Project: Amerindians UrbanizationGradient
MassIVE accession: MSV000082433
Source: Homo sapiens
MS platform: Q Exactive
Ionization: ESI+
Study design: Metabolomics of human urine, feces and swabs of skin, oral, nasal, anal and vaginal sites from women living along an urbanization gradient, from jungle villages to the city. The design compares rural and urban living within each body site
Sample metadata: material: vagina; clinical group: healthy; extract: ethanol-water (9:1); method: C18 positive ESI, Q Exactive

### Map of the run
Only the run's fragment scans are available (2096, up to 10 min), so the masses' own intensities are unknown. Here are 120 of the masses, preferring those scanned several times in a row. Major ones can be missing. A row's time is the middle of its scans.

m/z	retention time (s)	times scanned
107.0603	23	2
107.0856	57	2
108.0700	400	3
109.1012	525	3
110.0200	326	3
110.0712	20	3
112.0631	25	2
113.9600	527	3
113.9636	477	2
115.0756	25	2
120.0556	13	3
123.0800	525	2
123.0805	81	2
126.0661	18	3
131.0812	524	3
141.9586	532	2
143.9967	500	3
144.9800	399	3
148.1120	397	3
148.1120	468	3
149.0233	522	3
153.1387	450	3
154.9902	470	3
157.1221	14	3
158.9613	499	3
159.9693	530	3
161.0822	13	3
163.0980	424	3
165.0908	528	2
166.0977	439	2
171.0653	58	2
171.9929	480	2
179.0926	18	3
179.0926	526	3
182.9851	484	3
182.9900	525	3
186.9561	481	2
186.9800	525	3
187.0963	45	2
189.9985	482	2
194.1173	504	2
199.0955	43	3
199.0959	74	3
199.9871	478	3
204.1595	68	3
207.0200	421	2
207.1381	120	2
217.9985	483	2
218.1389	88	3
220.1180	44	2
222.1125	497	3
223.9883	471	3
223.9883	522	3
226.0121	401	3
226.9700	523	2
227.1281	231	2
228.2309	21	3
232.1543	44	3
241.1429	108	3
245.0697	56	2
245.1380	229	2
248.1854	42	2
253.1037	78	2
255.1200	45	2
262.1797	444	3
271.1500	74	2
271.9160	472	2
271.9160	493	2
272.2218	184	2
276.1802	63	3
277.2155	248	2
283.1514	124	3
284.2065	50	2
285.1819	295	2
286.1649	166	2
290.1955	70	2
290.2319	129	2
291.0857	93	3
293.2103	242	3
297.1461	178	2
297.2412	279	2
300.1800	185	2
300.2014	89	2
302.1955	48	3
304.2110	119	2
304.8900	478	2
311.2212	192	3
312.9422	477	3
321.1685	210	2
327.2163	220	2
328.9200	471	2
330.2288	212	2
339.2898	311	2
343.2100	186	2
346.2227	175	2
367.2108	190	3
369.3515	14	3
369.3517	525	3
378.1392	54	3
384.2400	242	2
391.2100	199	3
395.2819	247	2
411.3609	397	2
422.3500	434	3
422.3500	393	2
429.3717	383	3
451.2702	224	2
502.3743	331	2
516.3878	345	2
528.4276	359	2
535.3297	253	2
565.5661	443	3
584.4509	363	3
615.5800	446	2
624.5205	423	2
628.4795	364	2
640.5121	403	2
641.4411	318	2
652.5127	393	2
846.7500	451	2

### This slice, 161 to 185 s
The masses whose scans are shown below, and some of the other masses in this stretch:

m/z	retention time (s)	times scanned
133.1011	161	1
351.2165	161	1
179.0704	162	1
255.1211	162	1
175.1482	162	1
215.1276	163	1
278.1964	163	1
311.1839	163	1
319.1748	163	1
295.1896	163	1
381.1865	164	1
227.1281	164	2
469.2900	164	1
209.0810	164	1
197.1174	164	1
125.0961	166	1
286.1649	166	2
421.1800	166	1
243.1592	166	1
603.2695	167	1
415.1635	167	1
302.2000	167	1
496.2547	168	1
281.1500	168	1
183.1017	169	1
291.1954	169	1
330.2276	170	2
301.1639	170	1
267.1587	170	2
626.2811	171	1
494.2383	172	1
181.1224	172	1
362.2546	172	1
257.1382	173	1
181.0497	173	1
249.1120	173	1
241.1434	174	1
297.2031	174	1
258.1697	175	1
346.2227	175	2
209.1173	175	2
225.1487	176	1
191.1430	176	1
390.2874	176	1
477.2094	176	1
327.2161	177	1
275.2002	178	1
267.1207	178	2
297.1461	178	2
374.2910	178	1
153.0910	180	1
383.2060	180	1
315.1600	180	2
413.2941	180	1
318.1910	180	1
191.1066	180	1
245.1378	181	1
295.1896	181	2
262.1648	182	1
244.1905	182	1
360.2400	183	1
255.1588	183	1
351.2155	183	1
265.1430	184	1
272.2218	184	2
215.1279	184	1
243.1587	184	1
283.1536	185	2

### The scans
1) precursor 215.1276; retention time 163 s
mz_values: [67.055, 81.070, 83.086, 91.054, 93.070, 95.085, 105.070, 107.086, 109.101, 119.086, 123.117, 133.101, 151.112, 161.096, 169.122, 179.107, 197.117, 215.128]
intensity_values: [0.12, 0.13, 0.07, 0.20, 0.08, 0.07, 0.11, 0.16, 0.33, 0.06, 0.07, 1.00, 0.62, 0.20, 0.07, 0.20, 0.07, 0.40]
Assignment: Tentatively the lipid FA 11:2;O2 (C11H18O4, [M+H]+).
Peak formulas, by exact mass:
  67.055 C5H7+
  81.070 C6H9+
  83.086 C6H11+
  91.054 C7H7+
  93.070 C7H9+
  95.085 C7H11+
  105.070 C8H9+
  107.086 C8H11+
  109.101 C8H13+
  119.086 C9H11+
  123.117 C9H15+ loss of C2H4O4
  151.112 C10H15O+ loss of CH2O2 + H2O
  161.096 C11H13O+ loss of 3 H2O
  169.122 C10H17O2+ loss of CH2O2
  179.107 C11H15O2+ loss of 2 H2O
  197.117 C11H17O3+ loss of H2O
  215.128 C11H19O4+ precursor

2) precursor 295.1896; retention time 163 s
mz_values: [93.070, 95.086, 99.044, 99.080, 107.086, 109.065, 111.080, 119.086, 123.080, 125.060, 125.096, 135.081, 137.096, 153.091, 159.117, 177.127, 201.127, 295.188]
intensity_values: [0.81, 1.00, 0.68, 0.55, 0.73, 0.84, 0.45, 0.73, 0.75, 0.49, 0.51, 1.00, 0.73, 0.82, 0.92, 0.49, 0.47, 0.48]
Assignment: C17H27O4+; most likely C17H26O4 as [M+H]+. No structure assigned.
Peak formulas, by exact mass:
  93.070 C7H9+
  95.086 C7H11+
  99.044 C5H7O2+
  99.080 C6H11O+
  107.086 C8H11+
  109.065 C7H9O+
  111.080 C7H11O+
  119.086 C9H11+
  125.060 C7H9O2+
  137.096 C9H13O+
  153.091 C9H13O2+
  159.117 C12H15+
  177.127 C12H17O+
  201.127 C14H17O+
  295.188 C17H27O4+ precursor

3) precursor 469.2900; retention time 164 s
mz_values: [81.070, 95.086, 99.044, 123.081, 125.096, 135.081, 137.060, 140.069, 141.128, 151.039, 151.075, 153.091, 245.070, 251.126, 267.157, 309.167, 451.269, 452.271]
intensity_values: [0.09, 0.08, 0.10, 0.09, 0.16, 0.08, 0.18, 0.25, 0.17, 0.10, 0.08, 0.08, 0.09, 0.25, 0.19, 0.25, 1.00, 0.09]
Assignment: Small ions: 141.128 C9H17O+, 95.086 C7H11+, 81.070 C6H9+. Formula: undetermined. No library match.

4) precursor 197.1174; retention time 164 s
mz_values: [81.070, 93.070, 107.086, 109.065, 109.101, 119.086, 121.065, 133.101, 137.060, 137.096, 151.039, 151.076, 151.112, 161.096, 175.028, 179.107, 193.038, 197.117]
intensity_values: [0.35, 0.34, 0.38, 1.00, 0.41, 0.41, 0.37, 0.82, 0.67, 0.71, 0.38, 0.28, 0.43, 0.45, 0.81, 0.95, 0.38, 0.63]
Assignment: Comes out with scan 1, and together they fit one molecule, C11H18O4, as [M+H]+ there and [M+H-H2O]+ here. So this ion is probably C11H17O3+.
Peak formulas, by exact mass:
  81.070 C6H9+
  93.070 C7H9+
  107.086 C8H11+ loss of C3H6O3
  109.065 C7H9O+ loss of C4H8O2
  109.101 C8H13+ loss of C3H4O3
  119.086 C9H11+ loss of C2H6O3
  121.065 C8H9O+ loss of C3H8O2
  137.060 C8H9O2+ loss of C3H8O
  137.096 C9H13O+ loss of C2H4O2
  151.076 C9H11O2+ loss of C2H6O
  151.112 C10H15O+ loss of CH2O2
  161.096 C11H13O+ loss of 2 H2O
  179.107 C11H15O2+ loss of H2O
  197.117 C11H17O3+ precursor

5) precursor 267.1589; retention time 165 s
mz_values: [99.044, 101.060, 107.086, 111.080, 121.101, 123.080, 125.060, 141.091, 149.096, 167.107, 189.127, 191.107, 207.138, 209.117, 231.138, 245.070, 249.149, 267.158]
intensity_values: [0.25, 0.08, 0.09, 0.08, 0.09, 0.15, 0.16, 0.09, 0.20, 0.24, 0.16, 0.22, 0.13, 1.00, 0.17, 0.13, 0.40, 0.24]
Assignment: Ion formula C15H23O4+; adduct and structure open.
Peak formulas, by exact mass:
  99.044 C5H7O2+
  101.060 C5H9O2+
  107.086 C8H11+
  111.080 C7H11O+
  125.060 C7H9O2+
  141.091 C8H13O2+
  149.096 C10H13O+
  167.107 C10H15O2+
  189.127 C13H17O+ loss of C2H6O3
  191.107 C12H15O2+ loss of C3H8O2
  207.138 C13H19O2+ loss of C2H4O2
  209.117 C12H17O3+ loss of C3H6O
  231.138 C15H19O2+ loss of 2 H2O
  249.149 C15H21O3+ loss of H2O
  267.158 C15H23O4+ precursor

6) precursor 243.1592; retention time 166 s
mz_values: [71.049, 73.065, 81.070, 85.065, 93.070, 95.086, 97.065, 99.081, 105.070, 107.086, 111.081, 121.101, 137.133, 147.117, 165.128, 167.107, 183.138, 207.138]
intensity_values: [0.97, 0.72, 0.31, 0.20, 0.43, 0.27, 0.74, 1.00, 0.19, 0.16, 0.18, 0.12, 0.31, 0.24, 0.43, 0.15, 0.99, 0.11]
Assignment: C13H23O4+; most likely C13H22O4 as [M+H]+. No structure assigned.
Peak formulas, by exact mass:
  71.049 C4H7O+
  73.065 C4H9O+
  81.070 C6H9+
  85.065 C5H9O+
  93.070 C7H9+
  95.086 C7H11+
  97.065 C6H9O+
  99.081 C6H11O+
  105.070 C8H9+
  107.086 C8H11+
  111.081 C7H11O+
  137.133 C10H17+
  147.117 C11H15+
  165.128 C11H17O+ loss of C2H6O3
  167.107 C10H15O2+ loss of C3H8O2
  183.138 C11H19O2+ loss of C2H4O2
  207.138 C13H19O2+ loss of 2 H2O

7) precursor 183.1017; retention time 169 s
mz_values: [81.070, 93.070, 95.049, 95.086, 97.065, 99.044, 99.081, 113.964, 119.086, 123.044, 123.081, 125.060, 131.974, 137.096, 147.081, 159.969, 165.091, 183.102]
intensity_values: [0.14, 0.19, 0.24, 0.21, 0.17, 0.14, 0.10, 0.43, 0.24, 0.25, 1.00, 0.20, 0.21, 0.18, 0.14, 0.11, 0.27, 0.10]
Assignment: Ion formula C10H15O3+; adduct and structure open.
Peak formulas, by exact mass:
  81.070 C6H9+
  93.070 C7H9+ loss of C3H6O3
  95.049 C6H7O+ loss of C4H8O2
  95.086 C7H11+ loss of C3H4O3
  97.065 C6H9O+ loss of C4H6O2
  99.044 C5H7O2+ loss of C5H8O
  99.081 C6H11O+ loss of C4H4O2
  119.086 C9H11+ loss of CH2O2 + H2O
  123.044 C7H7O2+ loss of C3H8O
  125.060 C7H9O2+ loss of C3H6O
  137.096 C9H13O+ loss of CH2O2
  147.081 C10H11O+ loss of 2 H2O
  165.091 C10H13O2+ loss of H2O
  183.102 C10H15O3+ precursor

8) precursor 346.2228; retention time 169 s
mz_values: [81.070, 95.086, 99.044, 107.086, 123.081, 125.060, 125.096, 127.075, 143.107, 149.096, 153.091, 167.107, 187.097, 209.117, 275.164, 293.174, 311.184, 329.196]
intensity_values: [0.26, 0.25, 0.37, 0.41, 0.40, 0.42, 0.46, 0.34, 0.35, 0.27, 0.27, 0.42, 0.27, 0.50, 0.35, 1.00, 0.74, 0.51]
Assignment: C17H32NO6+; most likely C17H28O6 as [M+NH4]+. No structure assigned.
Peak formulas, by exact mass:
  81.070 C6H9+
  95.086 C7H11+
  99.044 C5H7O2+
  107.086 C8H11+
  125.060 C7H9O2+
  127.075 C7H11O2+
  143.107 C8H15O2+
  149.096 C10H13O+
  153.091 C9H13O2+
  167.107 C10H15O2+
  187.097 C9H15O4+
  275.164 C17H23O3+
  293.174 C17H25O4+ loss of 2 H2O + NH3
  311.184 C17H27O5+ loss of H2O + NH3
  329.196 C17H29O6+ loss of NH3

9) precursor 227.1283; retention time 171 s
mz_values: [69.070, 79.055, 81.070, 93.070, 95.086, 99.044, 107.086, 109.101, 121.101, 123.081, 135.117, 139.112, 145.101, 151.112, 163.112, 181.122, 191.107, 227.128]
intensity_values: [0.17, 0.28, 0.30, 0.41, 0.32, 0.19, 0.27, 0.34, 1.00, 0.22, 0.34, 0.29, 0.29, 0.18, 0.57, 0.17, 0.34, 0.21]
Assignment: Ion formula C12H19O4+; adduct and structure open.
Peak formulas, by exact mass:
  69.070 C5H9+
  79.055 C6H7+
  81.070 C6H9+
  93.070 C7H9+
  95.086 C7H11+
  99.044 C5H7O2+
  107.086 C8H11+
  109.101 C8H13+
  135.117 C10H15+ loss of C2H4O4
  139.112 C9H15O+ loss of C3H4O3
  145.101 C11H13+
  151.112 C10H15O+ loss of C2H4O3
  163.112 C11H15O+ loss of CH2O2 + H2O
  181.122 C11H17O2+ loss of CH2O2
  191.107 C12H15O2+ loss of 2 H2O
  227.128 C12H19O4+ precursor

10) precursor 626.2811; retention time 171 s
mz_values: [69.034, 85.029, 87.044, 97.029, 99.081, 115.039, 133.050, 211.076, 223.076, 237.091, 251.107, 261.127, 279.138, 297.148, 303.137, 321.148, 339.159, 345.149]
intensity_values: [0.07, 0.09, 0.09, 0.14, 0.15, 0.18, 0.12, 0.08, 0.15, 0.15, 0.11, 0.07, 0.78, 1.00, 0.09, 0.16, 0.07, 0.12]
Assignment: C30H44NO13+; most likely C30H40O13 as [M+NH4]+. No structure assigned.
Peak formulas, by exact mass:
  69.034 C4H5O+
  85.029 C4H5O2+
  87.044 C4H7O2+
  97.029 C5H5O2+
  99.081 C6H11O+
  115.039 C5H7O3+
  133.050 C5H9O4+
  211.076 C14H11O2+
  223.076 C15H11O2+
  237.091 C16H13O2+
  251.107 C17H15O2+
  261.127 C19H17O+
  279.138 C19H19O2+
  297.148 C19H21O3+
  303.137 C21H19O2+
  321.148 C21H21O3+
  339.159 C21H23O4+

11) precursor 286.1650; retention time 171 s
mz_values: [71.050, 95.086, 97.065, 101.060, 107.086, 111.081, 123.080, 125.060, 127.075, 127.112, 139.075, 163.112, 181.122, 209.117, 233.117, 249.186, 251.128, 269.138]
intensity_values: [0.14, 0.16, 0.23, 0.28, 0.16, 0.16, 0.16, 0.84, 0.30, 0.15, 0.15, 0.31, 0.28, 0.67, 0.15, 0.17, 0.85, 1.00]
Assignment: C14H24NO5+; most likely C14H20O5 as [M+NH4]+. No structure assigned.
Peak formulas, by exact mass:
  71.050 C4H7O+
  95.086 C7H11+
  97.065 C6H9O+
  101.060 C5H9O2+
  107.086 C8H11+
  111.081 C7H11O+
  125.060 C7H9O2+
  127.075 C7H11O2+
  127.112 C8H15O+
  139.075 C8H11O2+
  163.112 C11H15O+
  181.122 C11H17O2+
  209.117 C12H17O3+ loss of C2H7NO2
  233.117 C14H17O3+ loss of 2 H2O + NH3
  251.128 C14H19O4+ loss of H2O + NH3
  269.138 C14H21O5+ loss of NH3

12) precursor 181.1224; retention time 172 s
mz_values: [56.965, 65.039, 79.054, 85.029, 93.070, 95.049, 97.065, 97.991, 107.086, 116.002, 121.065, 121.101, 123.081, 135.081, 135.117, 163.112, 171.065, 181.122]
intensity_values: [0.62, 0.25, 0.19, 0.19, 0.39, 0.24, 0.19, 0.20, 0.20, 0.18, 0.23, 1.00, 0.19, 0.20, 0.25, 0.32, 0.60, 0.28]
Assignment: Ion formula C11H17O2+; adduct and structure open.
Peak formulas, by exact mass:
  65.039 C5H5+
  79.054 C6H7+
  85.029 C4H5O2+ loss of C7H12
  93.070 C7H9+ loss of C4H8O2
  95.049 C6H7O+ loss of C5H10O
  97.065 C6H9O+ loss of C5H8O
  107.086 C8H11+ loss of C3H6O2
  121.065 C8H9O+ loss of C3H8O
  135.117 C10H15+ loss of CH2O2
  163.112 C11H15O+ loss of H2O
  181.122 C11H17O2+ precursor

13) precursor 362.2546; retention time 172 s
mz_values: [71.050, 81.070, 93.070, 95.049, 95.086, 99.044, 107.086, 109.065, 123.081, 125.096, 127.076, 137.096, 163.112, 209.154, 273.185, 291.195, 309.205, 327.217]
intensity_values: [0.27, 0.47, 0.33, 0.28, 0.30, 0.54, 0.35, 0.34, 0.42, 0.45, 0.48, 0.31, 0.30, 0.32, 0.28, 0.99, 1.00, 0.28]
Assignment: C18H36NO6+; most likely C18H32O6 as [M+NH4]+. No structure assigned.
Peak formulas, by exact mass:
  71.050 C4H7O+
  81.070 C6H9+
  93.070 C7H9+
  95.049 C6H7O+
  95.086 C7H11+
  99.044 C5H7O2+
  107.086 C8H11+
  109.065 C7H9O+
  127.076 C7H11O2+
  137.096 C9H13O+
  163.112 C11H15O+
  273.185 C18H25O2+
  291.195 C18H27O3+
  309.205 C18H29O4+ loss of 2 H2O + NH3
  327.217 C18H31O5+ loss of H2O + NH3
Chance of each structure for C18H32O6 [M+NH4]+:
  delta14-10-PhytoF, CCC(O)C=CC1OC(C(O)CCCCCCCC(=O)O)CC1O: 6%
  delta14-9-PhytoF, CCC(O)C=CC(O)C1CC(O)C(CCCCCCCC(=O)O)O1: 5%
  FA 18:2+4O, CCC(O)C1CC(O)C(C=CC(O)CCCCCCCC(=O)O)O1: 4%
  none of these: 85%

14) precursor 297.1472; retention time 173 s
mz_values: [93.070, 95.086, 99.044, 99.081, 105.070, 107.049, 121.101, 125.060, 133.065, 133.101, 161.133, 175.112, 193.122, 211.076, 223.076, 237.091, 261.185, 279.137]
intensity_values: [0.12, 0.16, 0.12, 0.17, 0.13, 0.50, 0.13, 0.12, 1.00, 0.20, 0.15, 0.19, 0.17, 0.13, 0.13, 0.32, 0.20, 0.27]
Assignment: Ion formula C19H21O3+; adduct and structure open. Another ion of the same compound would help confirm this.
Peak formulas, by exact mass:
  93.070 C7H9+
  95.086 C7H11+
  99.044 C5H7O2+
  99.081 C6H11O+
  105.070 C8H9+
  107.049 C7H7O+
  125.060 C7H9O2+
  133.065 C9H9O+
  161.133 C12H17+
  175.112 C12H15O+
  193.122 C12H17O2+
  211.076 C14H11O2+ loss of C5H10O
  223.076 C15H11O2+ loss of C4H10O
  237.091 C16H13O2+ loss of C3H8O

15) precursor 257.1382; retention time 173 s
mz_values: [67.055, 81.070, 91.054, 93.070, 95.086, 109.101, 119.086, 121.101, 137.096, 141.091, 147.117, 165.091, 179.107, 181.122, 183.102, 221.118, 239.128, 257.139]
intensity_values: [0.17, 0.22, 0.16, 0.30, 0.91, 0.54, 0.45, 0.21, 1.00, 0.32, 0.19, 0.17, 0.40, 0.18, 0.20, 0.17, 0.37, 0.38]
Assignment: Ion formula C13H21O5+; adduct and structure open.
Peak formulas, by exact mass:
  67.055 C5H7+
  81.070 C6H9+
  91.054 C7H7+
  93.070 C7H9+
  95.086 C7H11+
  109.101 C8H13+
  119.086 C9H11+
  137.096 C9H13O+
  141.091 C8H13O2+
  147.117 C11H15+
  165.091 C10H13O2+ loss of C3H8O3
  179.107 C11H15O2+ loss of C2H6O3
  181.122 C11H17O2+ loss of C2H4O3
  183.102 C10H15O3+ loss of C3H6O2
  221.118 C13H17O3+ loss of 2 H2O
  239.128 C13H19O4+ loss of H2O
  257.139 C13H21O5+ precursor

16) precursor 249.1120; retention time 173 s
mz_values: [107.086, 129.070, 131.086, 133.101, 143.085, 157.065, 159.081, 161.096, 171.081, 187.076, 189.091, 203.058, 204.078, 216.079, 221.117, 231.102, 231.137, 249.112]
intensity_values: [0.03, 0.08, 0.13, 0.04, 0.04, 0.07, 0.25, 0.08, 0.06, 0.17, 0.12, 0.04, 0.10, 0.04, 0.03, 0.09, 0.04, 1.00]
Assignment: Ion formula C14H17O4+; adduct and structure open.
Peak formulas, by exact mass:
  107.086 C8H11+
  129.070 C10H9+
  131.086 C10H11+
  143.085 C11H11+
  157.065 C11H9O+ loss of C3H8O3
  159.081 C11H11O+ loss of C3H6O3
  161.096 C11H13O+ loss of C3H4O3
  171.081 C12H11O+ loss of C2H6O3
  187.076 C12H11O2+ loss of C2H6O2
  189.091 C12H13O2+ loss of C2H4O2
  204.078 C12H12O3+•
  216.079 C13H12O3+•
  221.117 C13H17O3+ loss of CO
  231.102 C14H15O3+ loss of H2O
  249.112 C14H17O4+ precursor

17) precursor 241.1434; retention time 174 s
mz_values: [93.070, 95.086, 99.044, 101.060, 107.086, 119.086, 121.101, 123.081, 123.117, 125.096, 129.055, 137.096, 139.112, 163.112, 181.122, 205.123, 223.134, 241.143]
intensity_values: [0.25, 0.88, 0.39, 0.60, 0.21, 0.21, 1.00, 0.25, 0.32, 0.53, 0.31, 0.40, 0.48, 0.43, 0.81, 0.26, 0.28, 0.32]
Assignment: Ion formula C13H21O4+; adduct and structure open.
Peak formulas, by exact mass:
  93.070 C7H9+
  95.086 C7H11+
  99.044 C5H7O2+
  101.060 C5H9O2+
  107.086 C8H11+
  119.086 C9H11+
  123.117 C9H15+
  129.055 C6H9O3+
  137.096 C9H13O+
  139.112 C9H15O+
  163.112 C11H15O+ loss of C2H6O3
  181.122 C11H17O2+ loss of C2H4O2
  205.123 C13H17O2+ loss of 2 H2O
  223.134 C13H19O3+ loss of H2O
  241.143 C13H21O4+ precursor

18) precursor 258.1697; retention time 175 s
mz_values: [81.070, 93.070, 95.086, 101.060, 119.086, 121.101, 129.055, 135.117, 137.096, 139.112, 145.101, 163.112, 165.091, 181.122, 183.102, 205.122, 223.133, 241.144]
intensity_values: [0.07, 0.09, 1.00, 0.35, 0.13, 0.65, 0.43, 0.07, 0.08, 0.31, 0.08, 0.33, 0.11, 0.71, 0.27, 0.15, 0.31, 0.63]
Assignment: Ion formula C13H24NO4+; adduct and structure open.
Peak formulas, by exact mass:
  81.070 C6H9+
  93.070 C7H9+
  95.086 C7H11+
  101.060 C5H9O2+
  119.086 C9H11+
  129.055 C6H9O3+
  135.117 C10H15+
  137.096 C9H13O+
  139.112 C9H15O+
  145.101 C11H13+
  163.112 C11H15O+
  165.091 C10H13O2+
  181.122 C11H17O2+ loss of C2H7NO2
  183.102 C10H15O3+ loss of C3H9NO
  205.122 C13H17O2+ loss of 2 H2O + NH3
  223.133 C13H19O3+ loss of H2O + NH3
  241.144 C13H21O4+ loss of NH3

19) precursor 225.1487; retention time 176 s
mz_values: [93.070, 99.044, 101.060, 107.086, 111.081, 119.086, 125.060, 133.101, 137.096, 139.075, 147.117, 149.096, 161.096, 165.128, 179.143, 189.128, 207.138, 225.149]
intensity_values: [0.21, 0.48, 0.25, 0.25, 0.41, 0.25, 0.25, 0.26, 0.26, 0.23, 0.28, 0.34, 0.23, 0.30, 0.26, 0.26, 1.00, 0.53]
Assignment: C13H21O3+; most likely C13H20O3 as [M+H]+. No structure assigned.
Peak formulas, by exact mass:
  93.070 C7H9+
  99.044 C5H7O2+
  101.060 C5H9O2+
  107.086 C8H11+
  111.081 C7H11O+
  119.086 C9H11+
  125.060 C7H9O2+
  137.096 C9H13O+ loss of C4H8O2
  139.075 C8H11O2+ loss of C5H10O
  147.117 C11H15+ loss of C2H6O3
  149.096 C10H13O+ loss of C3H8O2
  161.096 C11H13O+
  165.128 C11H17O+ loss of C2H4O2
  179.143 C12H19O+ loss of CH2O2
  189.128 C13H17O+ loss of 2 H2O
  207.138 C13H19O2+ loss of H2O
  225.149 C13H21O3+ precursor

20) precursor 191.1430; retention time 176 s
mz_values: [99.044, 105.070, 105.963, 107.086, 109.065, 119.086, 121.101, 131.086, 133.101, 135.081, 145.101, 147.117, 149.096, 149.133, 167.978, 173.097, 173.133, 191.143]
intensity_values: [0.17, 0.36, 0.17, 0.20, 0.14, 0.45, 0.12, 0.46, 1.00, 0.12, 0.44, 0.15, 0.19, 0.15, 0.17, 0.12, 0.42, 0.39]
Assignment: Ion formula C13H19O+; adduct and structure open.
Peak formulas, by exact mass:
  105.070 C8H9+ loss of C5H10O
  107.086 C8H11+ loss of C5H8O
  109.065 C7H9O+ loss of C6H10
  119.086 C9H11+ loss of C4H8O
  131.086 C10H11+ loss of C3H8O
  145.101 C11H13+ loss of C2H6O
  147.117 C11H15+ loss of C2H4O
  149.096 C10H13O+ loss of C3H6
  149.133 C11H17+ loss of C2H2O
  173.133 C13H17+ loss of H2O
  191.143 C13H19O+ precursor

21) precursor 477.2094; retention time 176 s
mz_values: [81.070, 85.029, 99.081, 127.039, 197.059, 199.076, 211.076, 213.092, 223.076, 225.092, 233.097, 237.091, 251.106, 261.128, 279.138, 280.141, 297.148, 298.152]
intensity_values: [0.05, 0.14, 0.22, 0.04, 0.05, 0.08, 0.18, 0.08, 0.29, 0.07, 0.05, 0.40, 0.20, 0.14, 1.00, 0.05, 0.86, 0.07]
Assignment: C25H33O9+; most likely C25H32O9 as [M+H]+. No structure assigned.
Peak formulas, by exact mass:
  81.070 C6H9+
  85.029 C4H5O2+
  99.081 C6H11O+
  127.039 C6H7O3+
  197.059 C13H9O2+
  199.076 C13H11O2+
  211.076 C14H11O2+
  213.092 C14H13O2+
  223.076 C15H11O2+
  225.092 C15H13O2+
  233.097 C17H13O+
  237.091 C16H13O2+
  251.106 C17H15O2+
  261.128 C19H17O+
  279.138 C19H19O2+
  297.148 C19H21O3+

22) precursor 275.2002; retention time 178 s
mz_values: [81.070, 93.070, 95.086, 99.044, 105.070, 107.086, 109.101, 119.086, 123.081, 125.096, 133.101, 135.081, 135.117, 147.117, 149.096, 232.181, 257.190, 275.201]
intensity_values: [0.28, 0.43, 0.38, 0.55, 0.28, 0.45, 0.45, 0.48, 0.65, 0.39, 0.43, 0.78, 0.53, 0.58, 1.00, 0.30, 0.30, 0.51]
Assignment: Ion formula C18H27O2+; adduct and structure open.
Peak formulas, by exact mass:
  81.070 C6H9+
  93.070 C7H9+
  95.086 C7H11+
  99.044 C5H7O2+
  105.070 C8H9+
  107.086 C8H11+
  109.101 C8H13+
  119.086 C9H11+
  135.117 C10H15+
  147.117 C11H15+
  149.096 C10H13O+
  232.181 C16H24O+•
  257.190 C18H25O+ loss of H2O
  275.201 C18H27O2+ precursor

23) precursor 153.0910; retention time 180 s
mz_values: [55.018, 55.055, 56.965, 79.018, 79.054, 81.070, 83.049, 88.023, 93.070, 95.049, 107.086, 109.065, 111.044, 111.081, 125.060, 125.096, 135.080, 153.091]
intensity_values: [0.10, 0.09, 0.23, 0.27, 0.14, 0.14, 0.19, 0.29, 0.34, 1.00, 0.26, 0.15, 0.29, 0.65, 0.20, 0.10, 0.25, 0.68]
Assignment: Ion formula C9H13O2+; adduct and structure open.
Peak formulas, by exact mass:
  55.018 C3H3O+ loss of C6H10O
  55.055 C4H7+ loss of C5H6O2
  79.018 C5H3O+ loss of C4H10O
  79.054 C6H7+ loss of C3H6O2
  81.070 C6H9+ loss of C3H4O2
  83.049 C5H7O+ loss of C4H6O
  93.070 C7H9+ loss of C2H4O2
  95.049 C6H7O+ loss of C3H6O
  107.086 C8H11+ loss of CH2O2
  109.065 C7H9O+ loss of C2H4O
  111.044 C6H7O2+ loss of C3H6
  111.081 C7H11O+ loss of C2H2O
  125.060 C7H9O2+ loss of C2H4
  153.091 C9H13O2+ precursor

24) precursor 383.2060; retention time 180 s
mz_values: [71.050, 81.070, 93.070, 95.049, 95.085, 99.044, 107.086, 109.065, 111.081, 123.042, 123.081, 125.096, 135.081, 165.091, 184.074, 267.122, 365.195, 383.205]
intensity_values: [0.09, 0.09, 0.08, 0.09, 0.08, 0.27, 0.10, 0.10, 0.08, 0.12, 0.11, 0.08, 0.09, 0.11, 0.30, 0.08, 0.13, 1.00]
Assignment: The ion is best explained as C20H31O7+.
Peak formulas, by exact mass:
  71.050 C4H7O+
  81.070 C6H9+
  93.070 C7H9+
  95.049 C6H7O+
  95.085 C7H11+
  99.044 C5H7O2+
  107.086 C8H11+
  109.065 C7H9O+
  111.081 C7H11O+
  165.091 C10H13O2+
  267.122 C14H19O5+
  365.195 C20H29O6+ loss of H2O
  383.205 C20H31O7+ precursor

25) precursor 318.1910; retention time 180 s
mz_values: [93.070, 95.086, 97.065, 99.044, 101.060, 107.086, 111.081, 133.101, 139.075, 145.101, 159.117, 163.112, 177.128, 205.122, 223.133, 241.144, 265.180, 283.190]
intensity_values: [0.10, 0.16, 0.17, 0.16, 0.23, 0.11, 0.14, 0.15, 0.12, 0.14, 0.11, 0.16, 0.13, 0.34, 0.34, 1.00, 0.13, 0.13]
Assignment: C15H28NO6+; most likely C15H24O6 as [M+NH4]+. No structure assigned.
Peak formulas, by exact mass:
  93.070 C7H9+
  95.086 C7H11+
  97.065 C6H9O+
  99.044 C5H7O2+
  101.060 C5H9O2+
  107.086 C8H11+
  111.081 C7H11O+
  139.075 C8H11O2+
  145.101 C11H13+
  159.117 C12H15+
  163.112 C11H15O+
  177.128 C12H17O+
  205.122 C13H17O2+
  223.133 C13H19O3+
  241.144 C13H21O4+ loss of C2H7NO2

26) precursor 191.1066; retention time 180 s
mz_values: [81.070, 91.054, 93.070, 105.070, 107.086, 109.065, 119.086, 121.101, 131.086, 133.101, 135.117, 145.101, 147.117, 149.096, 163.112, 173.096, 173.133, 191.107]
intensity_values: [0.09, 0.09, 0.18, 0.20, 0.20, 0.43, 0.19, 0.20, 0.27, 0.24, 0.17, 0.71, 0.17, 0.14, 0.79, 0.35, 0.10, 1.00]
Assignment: Ion formula C12H15O2+; adduct and structure open.
Peak formulas, by exact mass:
  81.070 C6H9+
  91.054 C7H7+
  93.070 C7H9+ loss of C5H6O2
  105.070 C8H9+ loss of C4H6O2
  107.086 C8H11+ loss of C4H4O2
  109.065 C7H9O+ loss of C5H6O
  119.086 C9H11+ loss of C3H4O2
  131.086 C10H11+ loss of C2H4O2
  135.117 C10H15+ loss of C2O2
  145.101 C11H13+ loss of CH2O2
  147.117 C11H15+ loss of CO2
  149.096 C10H13O+ loss of C2H2O
  163.112 C11H15O+ loss of CO
  173.096 C12H13O+ loss of H2O
  191.107 C12H15O2+ precursor

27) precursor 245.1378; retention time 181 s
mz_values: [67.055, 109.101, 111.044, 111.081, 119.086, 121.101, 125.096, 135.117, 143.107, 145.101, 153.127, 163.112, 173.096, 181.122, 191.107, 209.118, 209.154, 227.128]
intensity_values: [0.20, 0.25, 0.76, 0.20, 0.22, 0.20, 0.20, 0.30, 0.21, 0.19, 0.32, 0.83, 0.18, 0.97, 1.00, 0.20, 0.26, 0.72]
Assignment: C12H21O5+; most likely C12H20O5 as [M+H]+. No structure assigned.
Peak formulas, by exact mass:
  67.055 C5H7+
  109.101 C8H13+
  111.044 C6H7O2+
  111.081 C7H11O+
  119.086 C9H11+
  135.117 C10H15+
  143.107 C8H15O2+
  145.101 C11H13+
  153.127 C10H17O+ loss of C2H4O4
  163.112 C11H15O+
  173.096 C12H13O+
  181.122 C11H17O2+ loss of CH2O2 + H2O
  191.107 C12H15O2+ loss of 3 H2O
  209.118 C12H17O3+ loss of 2 H2O
  227.128 C12H19O4+ loss of H2O

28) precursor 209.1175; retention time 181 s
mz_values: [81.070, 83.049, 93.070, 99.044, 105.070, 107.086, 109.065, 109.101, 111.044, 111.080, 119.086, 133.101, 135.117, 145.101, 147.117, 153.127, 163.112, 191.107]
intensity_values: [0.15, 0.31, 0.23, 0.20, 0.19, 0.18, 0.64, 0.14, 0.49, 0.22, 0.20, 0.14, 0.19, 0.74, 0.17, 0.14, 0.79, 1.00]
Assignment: Ion formula C12H17O3+; adduct and structure open.
Peak formulas, by exact mass:
  81.070 C6H9+
  83.049 C5H7O+
  93.070 C7H9+
  99.044 C5H7O2+
  105.070 C8H9+
  107.086 C8H11+
  109.065 C7H9O+
  109.101 C8H13+
  111.044 C6H7O2+ loss of C6H10O
  111.080 C7H11O+ loss of C5H6O2
  119.086 C9H11+ loss of C3H6O3
  135.117 C10H15+ loss of C2H2O3
  145.101 C11H13+ loss of CH2O2 + H2O
  147.117 C11H15+ loss of CH2O3
  153.127 C10H17O+ loss of C2O2
  163.112 C11H15O+ loss of CH2O2
  191.107 C12H15O2+ loss of H2O

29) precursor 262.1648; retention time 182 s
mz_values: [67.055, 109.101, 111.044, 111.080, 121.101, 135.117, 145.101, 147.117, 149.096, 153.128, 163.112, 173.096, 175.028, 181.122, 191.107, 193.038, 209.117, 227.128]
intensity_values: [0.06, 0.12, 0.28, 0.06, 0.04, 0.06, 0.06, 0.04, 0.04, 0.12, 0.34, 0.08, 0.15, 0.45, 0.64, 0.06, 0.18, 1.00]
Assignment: Comes out with scan 27, and the two masses fit one molecule, C12H20O5, as [M+H]+ there and [M+NH4]+ here. So this ion is probably C12H24NO5+.
Peak formulas, by exact mass:
  67.055 C5H7+
  109.101 C8H13+
  111.044 C6H7O2+
  111.080 C7H11O+
  135.117 C10H15+
  145.101 C11H13+
  147.117 C11H15+
  149.096 C10H13O+
  153.128 C10H17O+
  163.112 C11H15O+
  173.096 C12H13O+
  181.122 C11H17O2+
  191.107 C12H15O2+
  209.117 C12H17O3+ loss of 2 H2O + NH3
  227.128 C12H19O4+ loss of H2O + NH3

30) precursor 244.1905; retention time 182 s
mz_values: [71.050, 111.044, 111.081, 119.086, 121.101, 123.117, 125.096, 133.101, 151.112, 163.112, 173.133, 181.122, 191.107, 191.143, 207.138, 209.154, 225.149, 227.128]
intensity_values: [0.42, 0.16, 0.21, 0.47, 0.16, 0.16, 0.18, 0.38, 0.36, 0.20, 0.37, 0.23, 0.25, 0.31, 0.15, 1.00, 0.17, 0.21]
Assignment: C13H26NO3+; most likely C13H22O3 as [M+NH4]+. No structure assigned.
Peak formulas, by exact mass:
  71.050 C4H7O+
  111.044 C6H7O2+
  111.081 C7H11O+
  119.086 C9H11+
  123.117 C9H15+
  151.112 C10H15O+
  163.112 C11H15O+
  173.133 C13H17+
  181.122 C11H17O2+
  191.143 C13H19O+ loss of 2 H2O + NH3
  209.154 C13H21O2+ loss of H2O + NH3

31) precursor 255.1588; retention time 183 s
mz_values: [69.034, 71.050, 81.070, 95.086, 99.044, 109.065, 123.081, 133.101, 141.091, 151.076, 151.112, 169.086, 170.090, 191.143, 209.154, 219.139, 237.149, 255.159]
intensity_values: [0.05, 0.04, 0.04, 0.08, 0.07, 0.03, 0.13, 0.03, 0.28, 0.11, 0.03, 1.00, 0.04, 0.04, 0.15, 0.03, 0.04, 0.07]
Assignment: Ion formula C14H23O4+; adduct and structure open.
Peak formulas, by exact mass:
  69.034 C4H5O+
  71.050 C4H7O+
  81.070 C6H9+
  95.086 C7H11+
  99.044 C5H7O2+
  141.091 C8H13O2+
  151.076 C9H11O2+
  169.086 C9H13O3+ loss of C5H10O
  209.154 C13H21O2+ loss of CH2O2
  237.149 C14H21O3+ loss of H2O
  255.159 C14H23O4+ precursor

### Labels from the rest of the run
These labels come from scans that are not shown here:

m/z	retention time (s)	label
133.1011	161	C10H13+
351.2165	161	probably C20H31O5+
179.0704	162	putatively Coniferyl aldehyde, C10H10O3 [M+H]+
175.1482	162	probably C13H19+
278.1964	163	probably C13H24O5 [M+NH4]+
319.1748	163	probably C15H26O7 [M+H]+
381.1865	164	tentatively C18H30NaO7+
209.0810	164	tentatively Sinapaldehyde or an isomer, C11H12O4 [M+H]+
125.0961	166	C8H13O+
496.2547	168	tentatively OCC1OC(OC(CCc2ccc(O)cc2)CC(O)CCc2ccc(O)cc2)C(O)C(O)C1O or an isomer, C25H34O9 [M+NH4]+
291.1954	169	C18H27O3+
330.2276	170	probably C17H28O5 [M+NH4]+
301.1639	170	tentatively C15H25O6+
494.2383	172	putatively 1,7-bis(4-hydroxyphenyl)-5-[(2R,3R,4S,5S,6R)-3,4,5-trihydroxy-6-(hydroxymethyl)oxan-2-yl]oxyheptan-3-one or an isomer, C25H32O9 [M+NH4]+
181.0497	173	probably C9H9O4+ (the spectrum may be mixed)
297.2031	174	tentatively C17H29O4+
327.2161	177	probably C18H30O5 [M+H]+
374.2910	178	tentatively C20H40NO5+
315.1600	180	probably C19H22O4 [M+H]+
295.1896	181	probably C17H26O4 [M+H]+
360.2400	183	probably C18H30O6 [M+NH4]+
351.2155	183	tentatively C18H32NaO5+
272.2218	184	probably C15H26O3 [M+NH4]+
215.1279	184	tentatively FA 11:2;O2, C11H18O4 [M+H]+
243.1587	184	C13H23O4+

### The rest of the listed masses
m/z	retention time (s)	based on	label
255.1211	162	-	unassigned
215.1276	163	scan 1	tentatively FA 11:2;O2, C11H18O4 [M+H]+
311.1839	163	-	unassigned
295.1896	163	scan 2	probably C17H26O4 [M+H]+
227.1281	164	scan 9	C12H19O4+
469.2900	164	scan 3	unassigned
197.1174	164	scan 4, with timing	probably [M+H-H2O]+ of the molecule that gives 215.1276 (tentatively FA 11:2;O2)
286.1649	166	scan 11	probably C14H20O5 [M+NH4]+
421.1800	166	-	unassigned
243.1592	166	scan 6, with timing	probably [M+H-H2O]+ of the molecule that gives 278.1964 (C13H24O5)
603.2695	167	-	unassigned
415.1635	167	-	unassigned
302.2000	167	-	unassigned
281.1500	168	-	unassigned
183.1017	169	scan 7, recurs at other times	C10H15O3+ (perhaps background, or a peak's tail)
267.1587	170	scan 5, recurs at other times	C15H23O4+ (perhaps background, or a peak's tail)
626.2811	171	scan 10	probably C30H40O13 [M+NH4]+
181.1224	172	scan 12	C11H17O2+
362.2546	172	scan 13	probably C18H32O6 [M+NH4]+
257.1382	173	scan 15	C13H21O5+
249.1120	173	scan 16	C14H17O4+
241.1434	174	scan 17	C13H21O4+
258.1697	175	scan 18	C13H24NO4+
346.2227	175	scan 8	probably C17H28O6 [M+NH4]+
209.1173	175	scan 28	C12H17O3+
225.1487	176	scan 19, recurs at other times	probably C13H20O3 [M+H]+ (perhaps background, or a peak's tail)
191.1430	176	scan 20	C13H19O+
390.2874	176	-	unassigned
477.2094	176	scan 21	probably C25H32O9 [M+H]+
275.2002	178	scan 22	C18H27O2+
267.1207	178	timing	probably [M+Na]+ of the molecule that gives 245.1378 (C12H20O5)
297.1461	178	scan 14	probably C19H21O3+
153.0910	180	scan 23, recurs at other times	C9H13O2+ (perhaps background, or a peak's tail)
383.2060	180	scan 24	C20H31O7+
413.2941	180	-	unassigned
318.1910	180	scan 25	probably C15H24O6 [M+NH4]+
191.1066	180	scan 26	C12H15O2+
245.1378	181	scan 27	probably C12H20O5 [M+H]+
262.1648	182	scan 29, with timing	probably [M+NH4]+ of the molecule that gives 245.1378 (C12H20O5)
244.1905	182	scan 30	probably C13H22O3 [M+NH4]+
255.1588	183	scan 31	C14H23O4+
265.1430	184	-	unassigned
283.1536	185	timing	probably [M+H-H2O]+ of the molecule that gives 318.1910 (C15H24O6)

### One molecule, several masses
- At 163 s, 2 masses probably come from one molecule, tentatively FA 11:2;O2 (C11H18O4): 215.1276 [M+H]+ and 197.1174 [M+H-H2O]+.
- At 163 s, 2 masses probably come from one molecule, C13H24O5: 278.1964 [M+NH4]+ and 243.1592 [M+H-H2O]+.
- At 180 s, 2 masses probably come from one molecule, C15H24O6: 318.1910 [M+NH4]+ and 283.1536 [M+H-H2O]+.
- At 181 s, 3 masses probably come from one molecule, C12H20O5: 245.1378 [M+H]+, 267.1207 [M+Na]+ and 262.1648 [M+NH4]+.